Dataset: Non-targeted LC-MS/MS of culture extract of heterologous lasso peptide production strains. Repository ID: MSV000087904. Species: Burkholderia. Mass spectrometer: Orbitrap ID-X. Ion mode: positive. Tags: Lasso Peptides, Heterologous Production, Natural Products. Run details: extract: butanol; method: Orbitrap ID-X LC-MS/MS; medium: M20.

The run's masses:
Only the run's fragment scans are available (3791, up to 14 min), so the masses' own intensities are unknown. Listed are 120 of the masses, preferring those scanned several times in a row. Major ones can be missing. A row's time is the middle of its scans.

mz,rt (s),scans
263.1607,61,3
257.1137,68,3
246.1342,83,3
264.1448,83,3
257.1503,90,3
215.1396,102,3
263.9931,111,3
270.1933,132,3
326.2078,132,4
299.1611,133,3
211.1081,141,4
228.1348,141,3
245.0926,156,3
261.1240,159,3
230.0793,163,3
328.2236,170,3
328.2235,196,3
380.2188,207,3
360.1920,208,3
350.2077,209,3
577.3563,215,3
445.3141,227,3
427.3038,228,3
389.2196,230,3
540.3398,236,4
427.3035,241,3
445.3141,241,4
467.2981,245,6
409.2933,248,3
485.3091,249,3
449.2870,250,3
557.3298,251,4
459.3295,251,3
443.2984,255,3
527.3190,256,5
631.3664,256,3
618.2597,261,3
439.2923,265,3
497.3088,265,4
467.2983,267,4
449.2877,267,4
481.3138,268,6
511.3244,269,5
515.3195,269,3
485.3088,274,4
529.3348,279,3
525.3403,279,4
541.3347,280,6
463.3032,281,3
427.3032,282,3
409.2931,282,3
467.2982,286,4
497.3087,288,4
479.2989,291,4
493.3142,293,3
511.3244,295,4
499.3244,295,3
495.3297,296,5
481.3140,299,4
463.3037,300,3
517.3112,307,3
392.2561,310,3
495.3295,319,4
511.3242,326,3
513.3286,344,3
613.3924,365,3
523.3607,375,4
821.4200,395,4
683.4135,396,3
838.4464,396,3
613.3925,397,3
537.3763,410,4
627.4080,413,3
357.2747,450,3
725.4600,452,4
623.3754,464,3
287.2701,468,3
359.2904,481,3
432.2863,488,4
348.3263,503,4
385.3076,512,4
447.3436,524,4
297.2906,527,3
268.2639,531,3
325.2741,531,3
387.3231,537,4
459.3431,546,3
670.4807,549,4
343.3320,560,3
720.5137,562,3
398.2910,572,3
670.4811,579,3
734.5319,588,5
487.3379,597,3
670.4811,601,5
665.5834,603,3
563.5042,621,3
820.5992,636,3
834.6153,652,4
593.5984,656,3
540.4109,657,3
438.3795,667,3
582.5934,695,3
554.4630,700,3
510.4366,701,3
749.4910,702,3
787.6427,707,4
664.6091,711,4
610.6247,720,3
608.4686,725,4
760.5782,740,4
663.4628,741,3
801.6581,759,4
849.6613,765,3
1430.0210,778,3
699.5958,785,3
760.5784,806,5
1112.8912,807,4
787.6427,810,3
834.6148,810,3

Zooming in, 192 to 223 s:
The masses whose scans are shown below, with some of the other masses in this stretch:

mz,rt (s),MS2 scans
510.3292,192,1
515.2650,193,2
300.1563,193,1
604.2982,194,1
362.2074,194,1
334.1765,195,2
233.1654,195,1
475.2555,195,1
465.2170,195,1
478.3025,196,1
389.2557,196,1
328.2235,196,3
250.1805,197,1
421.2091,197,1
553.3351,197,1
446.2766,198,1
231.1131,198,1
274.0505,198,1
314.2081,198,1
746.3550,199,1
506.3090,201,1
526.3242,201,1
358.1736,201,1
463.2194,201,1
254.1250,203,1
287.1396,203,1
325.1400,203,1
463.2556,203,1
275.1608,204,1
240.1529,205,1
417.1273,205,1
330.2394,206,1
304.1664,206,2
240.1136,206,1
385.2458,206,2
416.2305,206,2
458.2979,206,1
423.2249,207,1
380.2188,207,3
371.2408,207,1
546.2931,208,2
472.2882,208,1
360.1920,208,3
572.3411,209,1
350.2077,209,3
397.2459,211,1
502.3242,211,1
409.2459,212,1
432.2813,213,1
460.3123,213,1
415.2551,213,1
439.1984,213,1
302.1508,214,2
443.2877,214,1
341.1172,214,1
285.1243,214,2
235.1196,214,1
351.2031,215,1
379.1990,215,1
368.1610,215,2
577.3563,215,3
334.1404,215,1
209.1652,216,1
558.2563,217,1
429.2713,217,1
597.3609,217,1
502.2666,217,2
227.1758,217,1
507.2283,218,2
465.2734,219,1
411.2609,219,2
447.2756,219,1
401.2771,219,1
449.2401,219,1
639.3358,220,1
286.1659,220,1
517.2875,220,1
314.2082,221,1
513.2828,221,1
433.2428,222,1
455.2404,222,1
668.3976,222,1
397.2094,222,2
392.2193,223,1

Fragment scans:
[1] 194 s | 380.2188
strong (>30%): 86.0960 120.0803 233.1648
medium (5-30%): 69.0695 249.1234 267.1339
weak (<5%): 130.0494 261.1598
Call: C19H30N3O5+; most likely C19H29N3O5 as [M+H]+. No structure assigned. (p = 0.98). Likely class: Polypeptides.
Annotated peaks:
  m/z 69.0695 C5H9+
  m/z 86.0960 C5H12N+
  m/z 120.0803 C8H10N+
  m/z 233.1648 C14H21N2O+
  m/z 249.1234 C13H17N2O3+
  m/z 267.1339 C13H19N2O4+
Candidates for C19H29N3O5 [M+H]+, with the chance of each:
  22% Ile-Phe-Thr, CCC(C)C(N)C(=O)NC(Cc1ccccc1)C(=O)NC(C(=O)O)C(C)O
  19% Leu-Phe-Thr, CC(C)CC(N)C(=O)NC(Cc1ccccc1)C(=O)NC(C(=O)O)C(C)O
  59% none of these

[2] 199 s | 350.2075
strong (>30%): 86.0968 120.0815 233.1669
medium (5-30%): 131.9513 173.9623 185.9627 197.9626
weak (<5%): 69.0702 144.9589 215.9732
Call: Best ion formula, uncertain: C18H28N3O4+. A better scan would help confirm this. (p = 0.79).
Annotated peaks:
  m/z 69.0702 C5H9+
  m/z 86.0968 C5H12N+
  m/z 120.0815 C8H10N+
Candidates for C18H27N3O4 [M+H]+, with the chance of each:
  10% Leu-Phe-Ala, CC(C)CC(N)C(=O)NC(Cc1ccccc1)C(=O)NC(C)C(=O)O
  7% Ile-Phe-Ala, CCC(C)C(N)C(=O)NC(Cc1ccccc1)C(=O)NC(C)C(=O)O
  6% Ile-Ala-Phe, CCC(C)C(N)C(=O)NC(C)C(=O)NC(Cc1ccccc1)C(=O)O
  5% Leu-Ala-Phe, CC(C)CC(N)C(=O)NC(C)C(=O)NC(Cc1ccccc1)C(=O)O
  5% Phe-Leu-Ala, CC(C)CC(NC(=O)C(N)Cc1ccccc1)C(=O)NC(C)C(=O)O
  67% none of these

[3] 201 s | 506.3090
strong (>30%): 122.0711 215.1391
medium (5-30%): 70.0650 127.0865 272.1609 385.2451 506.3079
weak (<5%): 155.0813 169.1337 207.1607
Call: Small ions: 127.0865 C6H11N2O+, 122.0711 C6H8N3+, 70.0650 C4H8N+. Commonly read as 70.0650 (proline immonium), though other structures fit. No formula scored well. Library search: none.

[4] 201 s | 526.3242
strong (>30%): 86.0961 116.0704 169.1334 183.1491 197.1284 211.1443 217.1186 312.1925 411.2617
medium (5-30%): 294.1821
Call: C25H44N5O7+; most likely C25H43N5O7 as [M+H]+. No structure assigned. (p = 0.99). Likely class: Polypeptides.
Annotated peaks:
  m/z 86.0961 C5H12N+
  m/z 116.0704 C5H10NO2+
  m/z 169.1334 C9H17N2O+
  m/z 183.1491 C10H19N2O+
  m/z 197.1284 C10H17N2O2+
  m/z 211.1443 C11H19N2O2+
  m/z 217.1186 C9H17N2O4+
  m/z 294.1821 C15H24N3O3+
  m/z 312.1925 C15H26N3O4+

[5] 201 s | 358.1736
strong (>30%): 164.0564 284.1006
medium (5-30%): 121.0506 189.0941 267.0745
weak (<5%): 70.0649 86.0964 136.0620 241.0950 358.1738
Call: Best ion formula, uncertain: C17H25N3NaO4+. This ion alone may not settle the call. (p = 0.62).
Annotated peaks:
  m/z 70.0649 C4H8N+
  m/z 241.0950 C12H14N2NaO2+
  m/z 284.1006 C13H15N3NaO3+ loss of C4H10O
  m/z 358.1738 C17H25N3NaO4+ precursor

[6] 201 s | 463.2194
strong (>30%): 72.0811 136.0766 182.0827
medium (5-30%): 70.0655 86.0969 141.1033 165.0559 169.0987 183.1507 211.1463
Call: Small ions: 86.0969 C5H12N+, 72.0811 C4H10N+, 70.0655 C4H8N+. Commonly read as 70.0655 (proline immonium), though other structures fit. No formula scored well. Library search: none.

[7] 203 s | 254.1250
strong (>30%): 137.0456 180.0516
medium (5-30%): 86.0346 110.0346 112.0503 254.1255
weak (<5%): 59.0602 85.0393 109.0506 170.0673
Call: C10H16N5O3+; most likely C10H15N5O3 as [M+H]+. No structure assigned. (p = 0.95).
Annotated peaks:
  m/z 85.0393 C3H5N2O+
  m/z 109.0506 C4H5N4+
  m/z 110.0346 C4H4N3O+
  m/z 112.0503 C4H6N3O+
  m/z 137.0456 C5H5N4O+
  m/z 170.0673 C5H8N5O2+ loss of C5H8O
  m/z 180.0516 C6H6N5O2+ loss of C4H10O
  m/z 254.1255 C10H16N5O3+ precursor

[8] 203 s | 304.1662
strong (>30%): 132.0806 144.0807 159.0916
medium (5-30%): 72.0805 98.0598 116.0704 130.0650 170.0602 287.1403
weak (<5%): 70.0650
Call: [M+H]+ of C16H21N3O3; probably tryptophylvaline, CC(C)C(NC(=O)C(N)Cc1c[nH]c2ccccc12)C(=O)O or a near isomer. (p = 0.74). Likely class: Carboxylic acids and derivatives.
Annotated peaks:
  m/z 70.0650 C4H8N+
  m/z 72.0805 C4H10N+
  m/z 98.0598 C5H8NO+
  m/z 116.0704 C5H10NO2+
  m/z 130.0650 C9H8N+
  m/z 132.0806 C9H10N+
  m/z 144.0807 C10H10N+
  m/z 159.0916 C10H11N2+
  m/z 170.0602 C11H8NO+
  m/z 287.1403 C16H19N2O3+ loss of NH3

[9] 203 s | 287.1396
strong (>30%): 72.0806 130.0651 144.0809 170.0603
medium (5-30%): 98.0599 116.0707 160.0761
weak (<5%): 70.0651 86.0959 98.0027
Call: The ion is C16H19N2O3+. (p = 0.99).
Annotated peaks:
  m/z 70.0651 C4H8N+
  m/z 72.0806 C4H10N+
  m/z 98.0599 C5H8NO+
  m/z 116.0707 C5H10NO2+
  m/z 130.0651 C9H8N+
  m/z 144.0809 C10H10N+
  m/z 160.0761 C10H10NO+
  m/z 170.0603 C11H8NO+

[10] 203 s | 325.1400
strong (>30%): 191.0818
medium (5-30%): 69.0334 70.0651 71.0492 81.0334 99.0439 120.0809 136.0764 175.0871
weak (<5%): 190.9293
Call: [M+H]+ of C15H20N2O6, probably Quinoxalinedione + 2Methyl +, Cc1cc2[nH]c(=O)c(=O)n(CC(O)C(O)C(O)CO)c2cc1C. (p = 0.81). Likely class: Diazanaphthalenes.
Annotated peaks:
  m/z 69.0334 C4H5O+
  m/z 70.0651 C4H8N+
  m/z 71.0492 C4H7O+
  m/z 81.0334 C5H5O+
  m/z 99.0439 C5H7O2+
  m/z 120.0809 C8H10N+
  m/z 136.0764 C8H10NO+
  m/z 175.0871 C10H11N2O+
  m/z 191.0818 C10H11N2O2+ from *n1c(=O)c(=O)[nH]c2cc(C)c(C)cc21
Candidates for C15H20N2O6 [M+H]+, with the chance of each:
  81% Quinoxalinedione + 2Methyl +, Cc1cc2[nH]c(=O)c(=O)n(CC(O)C(O)C(O)CO)c2cc1C
  19% none of these

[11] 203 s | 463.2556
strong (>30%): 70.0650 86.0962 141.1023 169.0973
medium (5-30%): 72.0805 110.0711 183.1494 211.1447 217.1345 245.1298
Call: C23H35N4O6+; most likely C23H34N4O6 as [M+H]+. No structure assigned. (p = 0.72).
Annotated peaks:
  m/z 70.0650 C4H8N+
  m/z 72.0805 C4H10N+
  m/z 86.0962 C5H12N+
  m/z 110.0711 C5H8N3+
  m/z 141.1023 C7H13N2O+
  m/z 169.0973 C8H13N2O2+
  m/z 183.1494 C10H19N2O+
  m/z 211.1447 C11H19N2O2+
  m/z 217.1345 C13H17N2O+
Candidates for C23H34N4O6 [M+H]+, with the chance of each:
  8% CC(C)CC(NC(=O)C(C)NC(=O)C1CCCN1C(=O)C(N)Cc1ccc(O)cc1)C(=O)O
  4% CC(C)CC(NC(=O)C1CCCN1C(=O)C(C)N)C(=O)NC(Cc1ccc(O)cc1)C(=O)O (in silico)
  4% CC(C)CC(N)C(=O)N1CCCC1C(=O)NC(C)C(=O)NC(Cc1ccc(O)cc1)C(=O)O (in silico)
  84% none of these

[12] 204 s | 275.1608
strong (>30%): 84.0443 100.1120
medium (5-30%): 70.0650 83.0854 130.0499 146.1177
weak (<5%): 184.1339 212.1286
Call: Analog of gamma-Glutamylleucine (CC(C)CC(N=C(O)CCC(N)C(=O)O)C(=O)O); mass difference +14.0157, +CH2. Likely C12H22N2O5, observed as [M+H]+. Likely change: one more CH2 (methylated form or homolog). The link is tentative.
Annotated peaks:
  m/z 70.0650 C4H8N+
  m/z 84.0443 C4H6NO+
  m/z 100.1120 C6H14N+
  m/z 130.0499 C5H8NO3+
  m/z 146.1177 C7H16NO2+
  m/z 184.1339 C10H18NO2+ loss of C2H5NO3
  m/z 212.1286 C11H18NO3+ loss of CH5NO2

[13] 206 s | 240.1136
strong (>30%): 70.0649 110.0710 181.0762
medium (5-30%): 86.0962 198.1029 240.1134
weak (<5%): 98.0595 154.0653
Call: The ion is C14H14N3O+. (p = 0.94).
Annotated peaks:
  m/z 70.0649 C4H8N+
  m/z 110.0710 C5H8N3+
  m/z 154.0653 C11H8N+ loss of C3H6N2O
  m/z 181.0762 C12H9N2+ loss of C2H5NO
  m/z 198.1029 C12H12N3+ loss of C2H2O
  m/z 240.1134 C14H14N3O+ precursor
Candidates for C14H13N3O [M+H]+, with the chance of each:
  10% CC(=O)NCc1nccc2c1[nH]c1ccccc12 (in silico)
  90% none of these

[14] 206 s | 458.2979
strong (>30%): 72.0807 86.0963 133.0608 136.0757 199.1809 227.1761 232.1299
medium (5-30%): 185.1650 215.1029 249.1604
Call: C21H40N5O6+; most likely C21H39N5O6 as [M+H]+. No structure assigned. (p = 0.91). Likely class: Polypeptides.
Annotated peaks:
  m/z 72.0807 C4H10N+
  m/z 86.0963 C5H12N+
  m/z 133.0608 C4H9N2O3+
  m/z 136.0757 C8H10NO+
  m/z 185.1650 C10H21N2O+
  m/z 199.1809 C11H23N2O+
  m/z 215.1029 C9H15N2O4+
  m/z 227.1761 C12H23N2O2+
  m/z 232.1299 C9H18N3O4+
  m/z 249.1604 C14H21N2O2+

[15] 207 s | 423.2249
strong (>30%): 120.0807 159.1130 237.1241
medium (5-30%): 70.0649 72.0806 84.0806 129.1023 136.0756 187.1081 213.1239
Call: C20H31N4O6+; most likely C20H30N4O6 as [M+H]+. No structure assigned. (p = 0.97). Likely class: Polypeptides.
Annotated peaks:
  m/z 70.0649 C4H8N+
  m/z 72.0806 C4H10N+
  m/z 84.0806 C5H10N+
  m/z 120.0807 C8H10N+
  m/z 129.1023 C6H13N2O+
  m/z 136.0756 C8H10NO+
  m/z 159.1130 C7H15N2O2+
  m/z 187.1081 C8H15N2O3+
  m/z 213.1239 C10H17N2O3+
  m/z 237.1241 C12H17N2O3+
Candidates for C20H30N4O6 [M+H]+, with the chance of each:
  16% CC(NC(=O)C(Cc1ccccc1)NC(=O)C(NC(=O)C(N)CO)C(C)C)C(=O)O (in silico)
  84% none of these

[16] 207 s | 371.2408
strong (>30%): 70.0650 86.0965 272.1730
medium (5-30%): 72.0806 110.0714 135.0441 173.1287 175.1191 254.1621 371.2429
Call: Small ions: 173.1287 C8H17N2O2+, 110.0714 C5H8N3+, 86.0965 C5H12N+, 72.0806 C4H10N+, 70.0650 C4H8N+. Commonly read as 110.0714 (histidine immonium), 86.0965 (leucine or isoleucine immonium), 70.0650 (proline immonium), though other structures fit. Candidate ion formulas, none certain: C16H31N6O4+ 0.14. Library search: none.

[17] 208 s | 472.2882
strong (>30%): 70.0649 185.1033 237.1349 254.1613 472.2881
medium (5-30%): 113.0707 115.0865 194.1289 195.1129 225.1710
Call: C20H38N7O6+; most likely C20H37N7O6 as [M+H]+. No structure assigned. (p = 0.99). Likely class: Polypeptides.
Annotated peaks:
  m/z 70.0649 C4H8N+
  m/z 113.0707 C5H9N2O+
  m/z 115.0865 C5H11N2O+
  m/z 185.1033 C7H13N4O2+
  m/z 194.1289 C10H16N3O+
  m/z 195.1129 C10H15N2O2+
  m/z 225.1710 C11H21N4O+
  m/z 237.1349 C11H17N4O2+
  m/z 254.1613 C11H20N5O2+
  m/z 472.2881 C20H38N7O6+ precursor

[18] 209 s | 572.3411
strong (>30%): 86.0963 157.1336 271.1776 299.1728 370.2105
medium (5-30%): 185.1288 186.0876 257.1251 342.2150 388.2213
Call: C25H46N7O8+; most likely C25H45N7O8 as [M+H]+. No structure assigned. (p = 0.98). Likely class: Polypeptides.
Annotated peaks:
  m/z 86.0963 C5H12N+
  m/z 157.1336 C8H17N2O+
  m/z 185.1288 C9H17N2O2+
  m/z 186.0876 C7H12N3O3+
  m/z 257.1251 C10H17N4O4+
  m/z 370.2105 C18H30N2O6+•
  m/z 388.2213 C18H32N2O7+•

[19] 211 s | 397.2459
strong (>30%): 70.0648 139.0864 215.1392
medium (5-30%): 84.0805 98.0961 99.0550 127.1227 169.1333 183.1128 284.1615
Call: C19H33N4O5+; most likely C19H32N4O5 as [M+H]+. No structure assigned. (p = 0.79).
Annotated peaks:
  m/z 70.0648 C4H8N+
  m/z 84.0805 C5H10N+
  m/z 98.0961 C6H12N+
  m/z 99.0550 C4H7N2O+
  m/z 127.1227 C7H15N2+
  m/z 139.0864 C7H11N2O+
  m/z 169.1333 C9H17N2O+
  m/z 183.1128 C9H15N2O2+
  m/z 215.1392 C10H19N2O3+

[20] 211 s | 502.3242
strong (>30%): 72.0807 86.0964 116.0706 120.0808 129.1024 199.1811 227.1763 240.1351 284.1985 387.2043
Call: Best ion formula, uncertain: C23H44N5O7+. (p = 0.90).
Annotated peaks:
  m/z 72.0807 C4H10N+
  m/z 86.0964 C5H12N+
  m/z 116.0706 C5H10NO2+
  m/z 120.0808 C8H10N+
  m/z 129.1024 C6H13N2O+
  m/z 199.1811 C11H23N2O+
  m/z 227.1763 C12H23N2O2+
  m/z 240.1351 C11H18N3O3+
Candidates for C23H43N5O7 [M+H]+, with the chance of each:
  10% CCC(C)C(N)C(=O)NC(C(=O)NC(CCCCN)C(=O)NC(CCC(=O)O)C(=O)O)C(C)CC (in silico)
  7% CCC(C)C(N)C(=O)NC(C(=O)NC(C(=O)NCC(=O)NC(CO)C(=O)O)C(C)CC)C(C)CC
  83% none of these

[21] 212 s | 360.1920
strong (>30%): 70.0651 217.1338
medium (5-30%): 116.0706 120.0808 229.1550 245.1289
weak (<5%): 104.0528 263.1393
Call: [M+H]+ of C19H25N3O4; probably Pro-Phe-Pro, O=C(NC(Cc1ccccc1)C(=O)N1CCCC1C(=O)O)C1CCCN1 or a near isomer. (p = 0.75). Likely class: Polypeptides.
Annotated peaks:
  m/z 70.0651 C4H8N+
  m/z 116.0706 C5H10NO2+
  m/z 120.0808 C8H10N+
  m/z 217.1338 C13H17N2O+
  m/z 229.1550 C11H21N2O3+
  m/z 245.1289 C14H17N2O2+
  m/z 263.1393 C14H19N2O3+ loss of C5H7NO

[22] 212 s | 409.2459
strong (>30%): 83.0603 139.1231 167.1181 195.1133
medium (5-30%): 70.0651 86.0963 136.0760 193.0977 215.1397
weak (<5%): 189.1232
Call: C20H33N4O5+; most likely C20H32N4O5 as [M+H]+. No structure assigned. (p = 0.94).
Annotated peaks:
  m/z 70.0651 C4H8N+
  m/z 83.0603 C4H7N2+
  m/z 86.0963 C5H12N+
  m/z 136.0760 C8H10NO+
  m/z 139.1231 C8H15N2+
  m/z 167.1181 C9H15N2O+
  m/z 193.0977 C10H13N2O2+
  m/z 195.1133 C10H15N2O2+
  m/z 215.1397 C10H19N2O3+
Candidates for C20H32N4O5 [M+H]+, with the chance of each:
  7% CC(C)C(NC(=O)C1CCCN1C(=O)C1CCCN1C(=O)C1CCCN1)C(=O)O (in silico)
  5% CC(C)C(NC(=O)C1CCCN1C(=O)C1CCCN1)C(=O)N1CCCC1C(=O)O (in silico)
  88% none of these

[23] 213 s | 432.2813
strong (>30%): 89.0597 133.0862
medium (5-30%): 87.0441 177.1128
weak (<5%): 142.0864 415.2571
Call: [M+NH4]+ of C18H38O10, probably Nonaethylene glycol, OCCOCCOCCOCCOCCOCCOCCOCCOCCO. (p = 0.88). Likely class: Organooxygen compounds.
Annotated peaks:
  m/z 87.0441 C4H7O2+
  m/z 89.0597 C4H9O2+ from *CCOCCO
  m/z 133.0862 C6H13O3+ from *CCOCCOCCO
  m/z 177.1128 C8H17O4+ from *CCOCCOCCOCCO
Candidates for C18H38O10 [M+NH4]+, with the chance of each:
  88% Nonaethylene glycol, OCCOCCOCCOCCOCCOCCOCCOCCOCCO
  12% none of these

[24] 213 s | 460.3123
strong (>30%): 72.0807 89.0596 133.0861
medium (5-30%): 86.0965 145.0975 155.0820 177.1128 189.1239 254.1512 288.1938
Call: The ion is C20H46NO10+. (p = 0.96). Likely class: Organooxygen compounds. A better scan would help confirm this.
Annotated peaks:
  m/z 89.0596 C4H9O2+
  m/z 133.0861 C6H13O3+
  m/z 177.1128 C8H17O4+

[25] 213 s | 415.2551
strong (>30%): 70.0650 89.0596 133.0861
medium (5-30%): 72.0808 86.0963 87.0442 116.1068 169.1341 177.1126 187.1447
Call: Elutes with scan 23, and the two masses fit one molecule, C18H38O10, as [M+NH4]+ there and [M+H]+ here. Going by this scan only: Small ions: 169.1341 C9H17N2O+, 133.0861 C6H13O3+, 116.1068 C6H14NO+, 89.0596 C4H9O2+, 87.0442 C4H7O2+, 86.0963 C5H12N+, 72.0808 C4H10N+, 70.0650 C4H8N+. Commonly read as 133.0861 (polyethylene glycol unit), 89.0596 (polyethylene glycol unit), 70.0650 (proline immonium), though other structures fit. No formula scored well. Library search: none.

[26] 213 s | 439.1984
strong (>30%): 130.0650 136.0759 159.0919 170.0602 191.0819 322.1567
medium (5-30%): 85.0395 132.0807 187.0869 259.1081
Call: [M+H]+ of C23H26N4O5; probably CC(NC(=O)C(Cc1ccc(O)cc1)NC(=O)C(N)Cc1c[nH]c2ccccc12)C(=O)O or a near isomer. (p = 0.81). Likely class: Polypeptides.
Annotated peaks:
  m/z 85.0395 C3H5N2O+
  m/z 130.0650 C9H8N+
  m/z 132.0807 C9H10N+
  m/z 136.0759 C8H10NO+
  m/z 159.0919 C10H11N2+
  m/z 170.0602 C11H8NO+
  m/z 187.0869 C11H11N2O+
  m/z 191.0819 C10H11N2O2+
  m/z 259.1081 C14H15N2O3+
  m/z 322.1567 C21H22O3+•

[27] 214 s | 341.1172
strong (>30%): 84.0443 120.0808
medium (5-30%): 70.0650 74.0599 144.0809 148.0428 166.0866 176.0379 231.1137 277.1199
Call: C15H21N2O5S+; most likely C15H20N2O5S as [M+H]+. No structure assigned. (p = 0.98). Likely class: Carboxylic acids and derivatives.
Annotated peaks:
  m/z 70.0650 C4H8N+
  m/z 74.0599 C3H8NO+
  m/z 84.0443 C4H6NO+
  m/z 120.0808 C8H10N+
  m/z 144.0809 C10H10N+
  m/z 148.0428 C5H10NO2S+
  m/z 166.0866 C9H12NO2+
  m/z 176.0379 C6H10NO3S+
  m/z 231.1137 C13H15N2O2+
Candidates for C15H20N2O5S [M+H]+, with the chance of each:
  21% CS(=O)CCC(NC=O)C(=O)NC(Cc1ccccc1)C(=O)O (in silico)
  79% none of these

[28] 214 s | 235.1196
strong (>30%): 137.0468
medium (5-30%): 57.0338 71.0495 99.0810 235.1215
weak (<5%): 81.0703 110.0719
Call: Best ion formula, uncertain: C11H15N4O2+. (p = 0.81). Likely class: Imidazopyrimidines.
Annotated peaks:
  m/z 57.0338 C3H5O+
  m/z 71.0495 C4H7O+
  m/z 99.0810 C6H11O+
  m/z 137.0468 C7H7NO2+•
  m/z 235.1215 C11H15N4O2+ precursor

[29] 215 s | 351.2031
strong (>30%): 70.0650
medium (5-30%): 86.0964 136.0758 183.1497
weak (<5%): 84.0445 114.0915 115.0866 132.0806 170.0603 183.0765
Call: The ion is C17H27N4O4+. (p = 0.99). Likely class: Carboxylic acids and derivatives.
Annotated peaks:
  m/z 70.0650 C4H8N+
  m/z 86.0964 C5H12N+
  m/z 136.0758 C8H10NO+
  m/z 183.1497 C10H19N2O+

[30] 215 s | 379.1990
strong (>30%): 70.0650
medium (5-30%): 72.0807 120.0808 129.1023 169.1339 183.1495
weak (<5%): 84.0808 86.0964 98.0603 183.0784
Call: Best ion formula, uncertain: C18H27N4O5+. This ion alone may not settle the call. (p = 0.88).
Annotated peaks:
  m/z 70.0650 C4H8N+
  m/z 72.0807 C4H10N+
  m/z 84.0808 C5H10N+
  m/z 86.0964 C5H12N+
  m/z 120.0808 C8H10N+
  m/z 129.1023 C6H13N2O+
  m/z 169.1339 C9H17N2O+
  m/z 183.1495 C10H19N2O+

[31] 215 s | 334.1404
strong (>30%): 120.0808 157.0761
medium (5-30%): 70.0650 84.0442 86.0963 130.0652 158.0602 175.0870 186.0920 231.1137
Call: C16H20N3O5+; most likely C16H19N3O5 as [M+H]+. No structure assigned. (p = 0.81).
Annotated peaks:
  m/z 70.0650 C4H8N+
  m/z 84.0442 C4H6NO+
  m/z 86.0963 C5H12N+
  m/z 120.0808 C8H10N+
  m/z 130.0652 C9H8N+
  m/z 157.0761 C10H9N2+
  m/z 158.0602 C10H8NO+
  m/z 175.0870 C10H11N2O+
  m/z 186.0920 C12H12NO+
  m/z 231.1137 C13H15N2O2+

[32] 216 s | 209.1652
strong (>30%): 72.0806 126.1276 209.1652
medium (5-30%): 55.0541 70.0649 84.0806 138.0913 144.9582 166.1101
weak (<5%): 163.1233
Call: C12H21N2O+; most likely C12H20N2O as [M+H]+. No structure assigned. (p = 0.72).
Annotated peaks:
  m/z 55.0541 C4H7+
  m/z 70.0649 C4H8N+
  m/z 72.0806 C4H10N+
  m/z 84.0806 C5H10N+
  m/z 126.1276 C8H16N+ loss of C4H5NO
  m/z 138.0913 C8H12NO+ loss of C4H9N
  m/z 163.1233 C10H15N2+ loss of C2H6O
  m/z 166.1101 C9H14N2O+•
  m/z 209.1652 C12H21N2O+ precursor

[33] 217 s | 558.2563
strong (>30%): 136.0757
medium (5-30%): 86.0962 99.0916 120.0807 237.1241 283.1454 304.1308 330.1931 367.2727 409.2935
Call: Small ions: 136.0757 C8H10NO+, 120.0807 C8H10N+, 99.0916 C5H11N2+, 86.0962 C5H12N+. Commonly read as 136.0757 (tyrosine immonium), 120.0807 (phenylalanine immonium), 86.0962 (leucine or isoleucine immonium), though other structures fit. No formula scored well. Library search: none.

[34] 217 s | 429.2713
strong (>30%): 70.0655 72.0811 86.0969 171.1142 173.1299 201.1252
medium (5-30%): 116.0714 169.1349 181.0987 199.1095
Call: C20H37N4O6+; most likely C20H36N4O6 as [M+H]+. No structure assigned. (p = 0.99).
Annotated peaks:
  m/z 70.0655 C4H8N+
  m/z 72.0811 C4H10N+
  m/z 86.0969 C5H12N+
  m/z 116.0714 C5H10NO2+
  m/z 199.1095 C12H13N3+•
  m/z 201.1252 C12H15N3+•

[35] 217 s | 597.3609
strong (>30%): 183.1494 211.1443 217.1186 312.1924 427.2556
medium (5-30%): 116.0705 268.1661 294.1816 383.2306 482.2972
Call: C28H49N6O8+; most likely C28H48N6O8 as [M+H]+. No structure assigned. (p = 0.98). Likely class: Polypeptides.
Annotated peaks:
  m/z 116.0705 C5H10NO2+
  m/z 183.1494 C10H19N2O+
  m/z 211.1443 C11H19N2O2+
  m/z 217.1186 C9H17N2O4+
  m/z 268.1661 C13H22N3O3+
  m/z 294.1816 C15H24N3O3+
  m/z 312.1924 C15H26N3O4+
  m/z 427.2556 C20H35N4O6+
  m/z 482.2972 C23H40N5O6+

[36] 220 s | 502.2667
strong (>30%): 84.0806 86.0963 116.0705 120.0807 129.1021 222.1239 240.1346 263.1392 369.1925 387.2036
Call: C25H36N5O6+; most likely C25H35N5O6 as [M+H]+. No structure assigned. (p = 0.93).
Annotated peaks:
  m/z 84.0806 C5H10N+
  m/z 86.0963 C5H12N+
  m/z 116.0705 C5H10NO2+
  m/z 120.0807 C8H10N+
  m/z 129.1021 C6H13N2O+
  m/z 222.1239 C11H16N3O2+
  m/z 240.1346 C11H18N3O3+
  m/z 263.1392 C14H19N2O3+
  m/z 369.1925 C20H25N4O3+
  m/z 387.2036 C20H27N4O4+
Candidates for C25H35N5O6 [M+H]+, with the chance of each:
  20% NCCCCC(NC(=O)C1CCC(=O)N1)C(=O)NC(Cc1ccccc1)C(=O)N1CCCC1C(=O)O (in silico)
  80% none of these

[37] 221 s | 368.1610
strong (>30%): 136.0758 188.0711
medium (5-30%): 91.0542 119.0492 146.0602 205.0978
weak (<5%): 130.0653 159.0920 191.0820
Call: [M+H]+ of C20H21N3O4; probably YW dipeptide, NC(Cc1ccc(O)cc1)C(=O)NC(Cc1c[nH]c2ccccc12)C(=O)O or a near isomer. (p = 0.75).
Annotated peaks:
  m/z 91.0542 C7H7+
  m/z 119.0492 C8H7O+
  m/z 136.0758 C8H10NO+
  m/z 146.0602 C9H8NO+
  m/z 188.0711 C11H10NO2+
  m/z 205.0978 C11H13N2O2+

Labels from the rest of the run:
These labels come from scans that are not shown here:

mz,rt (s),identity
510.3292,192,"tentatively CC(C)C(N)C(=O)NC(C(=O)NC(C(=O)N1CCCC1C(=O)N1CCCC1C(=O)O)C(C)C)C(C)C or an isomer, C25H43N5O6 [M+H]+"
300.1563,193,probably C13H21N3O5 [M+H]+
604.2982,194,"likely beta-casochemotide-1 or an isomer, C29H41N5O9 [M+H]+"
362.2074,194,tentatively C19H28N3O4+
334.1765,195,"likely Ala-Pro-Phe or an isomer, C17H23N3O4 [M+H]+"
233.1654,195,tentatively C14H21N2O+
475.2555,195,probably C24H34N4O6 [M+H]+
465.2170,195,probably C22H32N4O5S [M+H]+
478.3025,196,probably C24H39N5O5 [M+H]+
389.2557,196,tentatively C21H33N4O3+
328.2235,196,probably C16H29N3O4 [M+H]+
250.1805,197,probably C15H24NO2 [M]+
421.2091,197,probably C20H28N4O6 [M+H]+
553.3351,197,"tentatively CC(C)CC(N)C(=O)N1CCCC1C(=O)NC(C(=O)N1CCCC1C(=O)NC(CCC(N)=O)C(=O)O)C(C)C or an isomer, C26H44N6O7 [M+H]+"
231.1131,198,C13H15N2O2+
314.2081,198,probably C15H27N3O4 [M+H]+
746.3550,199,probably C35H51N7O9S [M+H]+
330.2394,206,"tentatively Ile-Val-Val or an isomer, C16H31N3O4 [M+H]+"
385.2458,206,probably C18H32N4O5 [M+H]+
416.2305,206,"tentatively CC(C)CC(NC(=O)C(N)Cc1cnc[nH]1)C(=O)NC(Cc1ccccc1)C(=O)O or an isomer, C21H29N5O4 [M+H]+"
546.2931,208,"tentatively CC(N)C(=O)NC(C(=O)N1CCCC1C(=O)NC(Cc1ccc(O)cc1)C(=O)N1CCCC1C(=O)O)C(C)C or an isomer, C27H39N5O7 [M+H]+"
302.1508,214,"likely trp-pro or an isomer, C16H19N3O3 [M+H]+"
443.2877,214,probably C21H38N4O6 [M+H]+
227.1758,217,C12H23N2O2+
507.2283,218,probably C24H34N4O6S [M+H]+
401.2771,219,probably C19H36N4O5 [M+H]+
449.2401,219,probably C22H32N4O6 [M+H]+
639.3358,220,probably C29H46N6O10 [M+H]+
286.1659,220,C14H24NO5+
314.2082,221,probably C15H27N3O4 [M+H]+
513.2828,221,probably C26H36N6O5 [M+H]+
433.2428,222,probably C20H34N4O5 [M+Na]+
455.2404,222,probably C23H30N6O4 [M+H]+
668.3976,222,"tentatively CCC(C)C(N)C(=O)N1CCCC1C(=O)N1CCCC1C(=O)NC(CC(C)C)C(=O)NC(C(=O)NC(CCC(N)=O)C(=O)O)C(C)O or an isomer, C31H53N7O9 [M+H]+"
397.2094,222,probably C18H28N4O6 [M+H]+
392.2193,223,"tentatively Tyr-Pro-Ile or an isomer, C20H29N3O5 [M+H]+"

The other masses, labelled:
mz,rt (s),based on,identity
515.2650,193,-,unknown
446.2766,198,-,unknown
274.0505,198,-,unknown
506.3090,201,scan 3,unknown
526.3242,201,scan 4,probably C25H43N5O7 [M+H]+
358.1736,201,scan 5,tentatively C17H25N3NaO4+
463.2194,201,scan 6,unknown
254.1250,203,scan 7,probably C10H15N5O3 [M+H]+
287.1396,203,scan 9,C16H19N2O3+
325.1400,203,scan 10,"likely Quinoxalinedione + 2Methyl +, C15H20N2O6 [M+H]+"
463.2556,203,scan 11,probably C23H34N4O6 [M+H]+
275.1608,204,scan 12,probably C12H22N2O5 [M+H]+
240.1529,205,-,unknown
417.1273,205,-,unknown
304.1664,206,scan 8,"likely tryptophylvaline or an isomer, C16H21N3O3 [M+H]+"
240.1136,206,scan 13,C14H14N3O+
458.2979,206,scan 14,probably C21H39N5O6 [M+H]+
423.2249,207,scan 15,probably C20H30N4O6 [M+H]+
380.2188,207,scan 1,probably C19H29N3O5 [M+H]+
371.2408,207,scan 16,unknown
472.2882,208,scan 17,probably C20H37N7O6 [M+H]+
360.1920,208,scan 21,"likely Pro-Phe-Pro or an isomer, C19H25N3O4 [M+H]+"
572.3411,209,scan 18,probably C25H45N7O8 [M+H]+
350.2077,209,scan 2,tentatively C18H28N3O4+
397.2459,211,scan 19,probably C19H32N4O5 [M+H]+
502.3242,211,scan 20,tentatively C23H44N5O7+
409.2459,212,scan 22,probably C20H32N4O5 [M+H]+
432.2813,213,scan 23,"likely Nonaethylene glycol, C18H38O10 [M+NH4]+, usually a lab contaminant"
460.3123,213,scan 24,probably C20H46NO10+
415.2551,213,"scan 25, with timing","probably [M+H]+ of the molecule that gives 432.2813 (likely Nonaethylene glycol), usually a lab contaminant"
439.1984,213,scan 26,"likely CC(NC(=O)C(Cc1ccc(O)cc1)NC(=O)C(N)Cc1c[nH]c2ccccc12)C(=O)O or an isomer, C23H26N4O5 [M+H]+"
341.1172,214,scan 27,probably C15H20N2O5S [M+H]+
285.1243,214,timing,probably [M+H-NH3]+ of the molecule that gives 302.1508 (likely trp-pro or an isomer)
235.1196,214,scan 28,tentatively C11H15N4O2+
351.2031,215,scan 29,C17H27N4O4+
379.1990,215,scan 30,tentatively C18H27N4O5+
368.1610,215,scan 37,"likely YW dipeptide or an isomer, C20H21N3O4 [M+H]+"
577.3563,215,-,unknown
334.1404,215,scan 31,probably C16H19N3O5 [M+H]+
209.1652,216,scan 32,probably C12H20N2O [M+H]+
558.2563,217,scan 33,unknown
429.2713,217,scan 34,probably C20H36N4O6 [M+H]+
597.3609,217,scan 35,probably C28H48N6O8 [M+H]+
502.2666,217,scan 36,probably C25H35N5O6 [M+H]+
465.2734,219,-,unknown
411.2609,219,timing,probably [M+H]+ of the molecule that gives 433.2428 (C20H34N4O5)
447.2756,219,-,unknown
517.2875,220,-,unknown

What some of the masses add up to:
- At 213 s, 2 masses probably come from one molecule, likely Nonaethylene glycol (C18H38O10), usually a lab contaminant: 432.2813 [M+NH4]+ and 415.2551 [M+H]+.
- At 214 s, 2 masses probably come from one molecule, likely trp-pro or an isomer (C16H19N3O3): 302.1508 [M+H]+ and 285.1243 [M+H-NH3]+.
- At 222 s, 2 masses probably come from one molecule, C20H34N4O5: 433.2428 [M+Na]+ and 411.2609 [M+H]+.